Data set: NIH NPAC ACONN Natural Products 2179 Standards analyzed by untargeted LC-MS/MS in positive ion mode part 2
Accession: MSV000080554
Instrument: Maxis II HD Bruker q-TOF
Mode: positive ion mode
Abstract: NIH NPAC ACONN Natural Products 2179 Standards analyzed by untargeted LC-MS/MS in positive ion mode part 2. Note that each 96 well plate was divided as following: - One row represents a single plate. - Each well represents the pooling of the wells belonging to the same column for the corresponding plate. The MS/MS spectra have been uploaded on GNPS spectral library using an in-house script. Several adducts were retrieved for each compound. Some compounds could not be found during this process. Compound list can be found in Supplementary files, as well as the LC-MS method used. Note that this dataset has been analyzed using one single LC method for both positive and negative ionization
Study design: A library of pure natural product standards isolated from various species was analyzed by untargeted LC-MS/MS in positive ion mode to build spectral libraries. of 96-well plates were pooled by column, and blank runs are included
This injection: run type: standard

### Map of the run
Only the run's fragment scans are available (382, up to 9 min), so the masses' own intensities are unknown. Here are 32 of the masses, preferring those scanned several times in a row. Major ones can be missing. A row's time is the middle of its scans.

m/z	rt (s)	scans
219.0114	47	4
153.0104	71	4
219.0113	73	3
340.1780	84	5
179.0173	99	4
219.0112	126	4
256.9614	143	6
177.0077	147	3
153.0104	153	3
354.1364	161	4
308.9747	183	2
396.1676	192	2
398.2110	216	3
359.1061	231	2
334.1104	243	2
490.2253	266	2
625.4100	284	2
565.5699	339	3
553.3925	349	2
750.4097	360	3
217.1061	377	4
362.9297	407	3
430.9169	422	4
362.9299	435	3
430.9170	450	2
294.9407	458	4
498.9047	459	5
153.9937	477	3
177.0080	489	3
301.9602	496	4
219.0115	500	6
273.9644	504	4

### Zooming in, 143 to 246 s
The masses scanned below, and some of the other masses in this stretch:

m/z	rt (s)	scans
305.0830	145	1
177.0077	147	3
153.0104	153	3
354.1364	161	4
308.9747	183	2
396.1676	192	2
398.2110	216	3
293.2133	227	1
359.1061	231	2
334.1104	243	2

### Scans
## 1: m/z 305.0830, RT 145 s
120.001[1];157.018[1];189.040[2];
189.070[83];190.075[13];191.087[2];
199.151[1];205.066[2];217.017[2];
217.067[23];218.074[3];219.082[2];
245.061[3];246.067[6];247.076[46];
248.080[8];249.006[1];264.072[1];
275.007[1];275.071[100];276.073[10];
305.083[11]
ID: The ion is C19H13O4+. (p = 0.99)

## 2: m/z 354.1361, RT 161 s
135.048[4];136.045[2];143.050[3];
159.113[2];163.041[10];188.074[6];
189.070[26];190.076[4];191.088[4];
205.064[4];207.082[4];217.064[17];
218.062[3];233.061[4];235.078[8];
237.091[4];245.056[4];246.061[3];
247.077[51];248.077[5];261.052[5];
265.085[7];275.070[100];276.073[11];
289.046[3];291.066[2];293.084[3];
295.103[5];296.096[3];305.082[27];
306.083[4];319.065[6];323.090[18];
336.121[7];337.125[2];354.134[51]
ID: The ion is C20H20NO5+. (p = 1.00)

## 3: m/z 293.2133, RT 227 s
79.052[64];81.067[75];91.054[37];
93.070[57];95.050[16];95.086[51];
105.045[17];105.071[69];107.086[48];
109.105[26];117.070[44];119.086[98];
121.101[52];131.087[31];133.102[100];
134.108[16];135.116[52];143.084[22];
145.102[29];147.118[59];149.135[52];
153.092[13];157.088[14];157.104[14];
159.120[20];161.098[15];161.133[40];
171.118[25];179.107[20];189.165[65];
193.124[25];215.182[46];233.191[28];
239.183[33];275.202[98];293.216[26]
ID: The ion is C18H29O3+. (p = 0.98)

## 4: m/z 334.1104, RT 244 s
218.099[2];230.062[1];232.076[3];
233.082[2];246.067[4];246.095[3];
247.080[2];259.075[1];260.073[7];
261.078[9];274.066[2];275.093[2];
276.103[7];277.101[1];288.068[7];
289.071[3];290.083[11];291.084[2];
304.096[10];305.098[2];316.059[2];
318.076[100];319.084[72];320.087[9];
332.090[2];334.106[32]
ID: The ion is C20H16NO4+. (p = 0.99)

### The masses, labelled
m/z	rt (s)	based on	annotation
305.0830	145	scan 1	C19H13O4+
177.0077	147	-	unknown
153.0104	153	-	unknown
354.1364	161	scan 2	C20H20NO5+
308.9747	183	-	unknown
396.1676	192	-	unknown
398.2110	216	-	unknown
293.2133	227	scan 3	C18H29O3+
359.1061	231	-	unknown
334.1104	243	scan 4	C20H16NO4+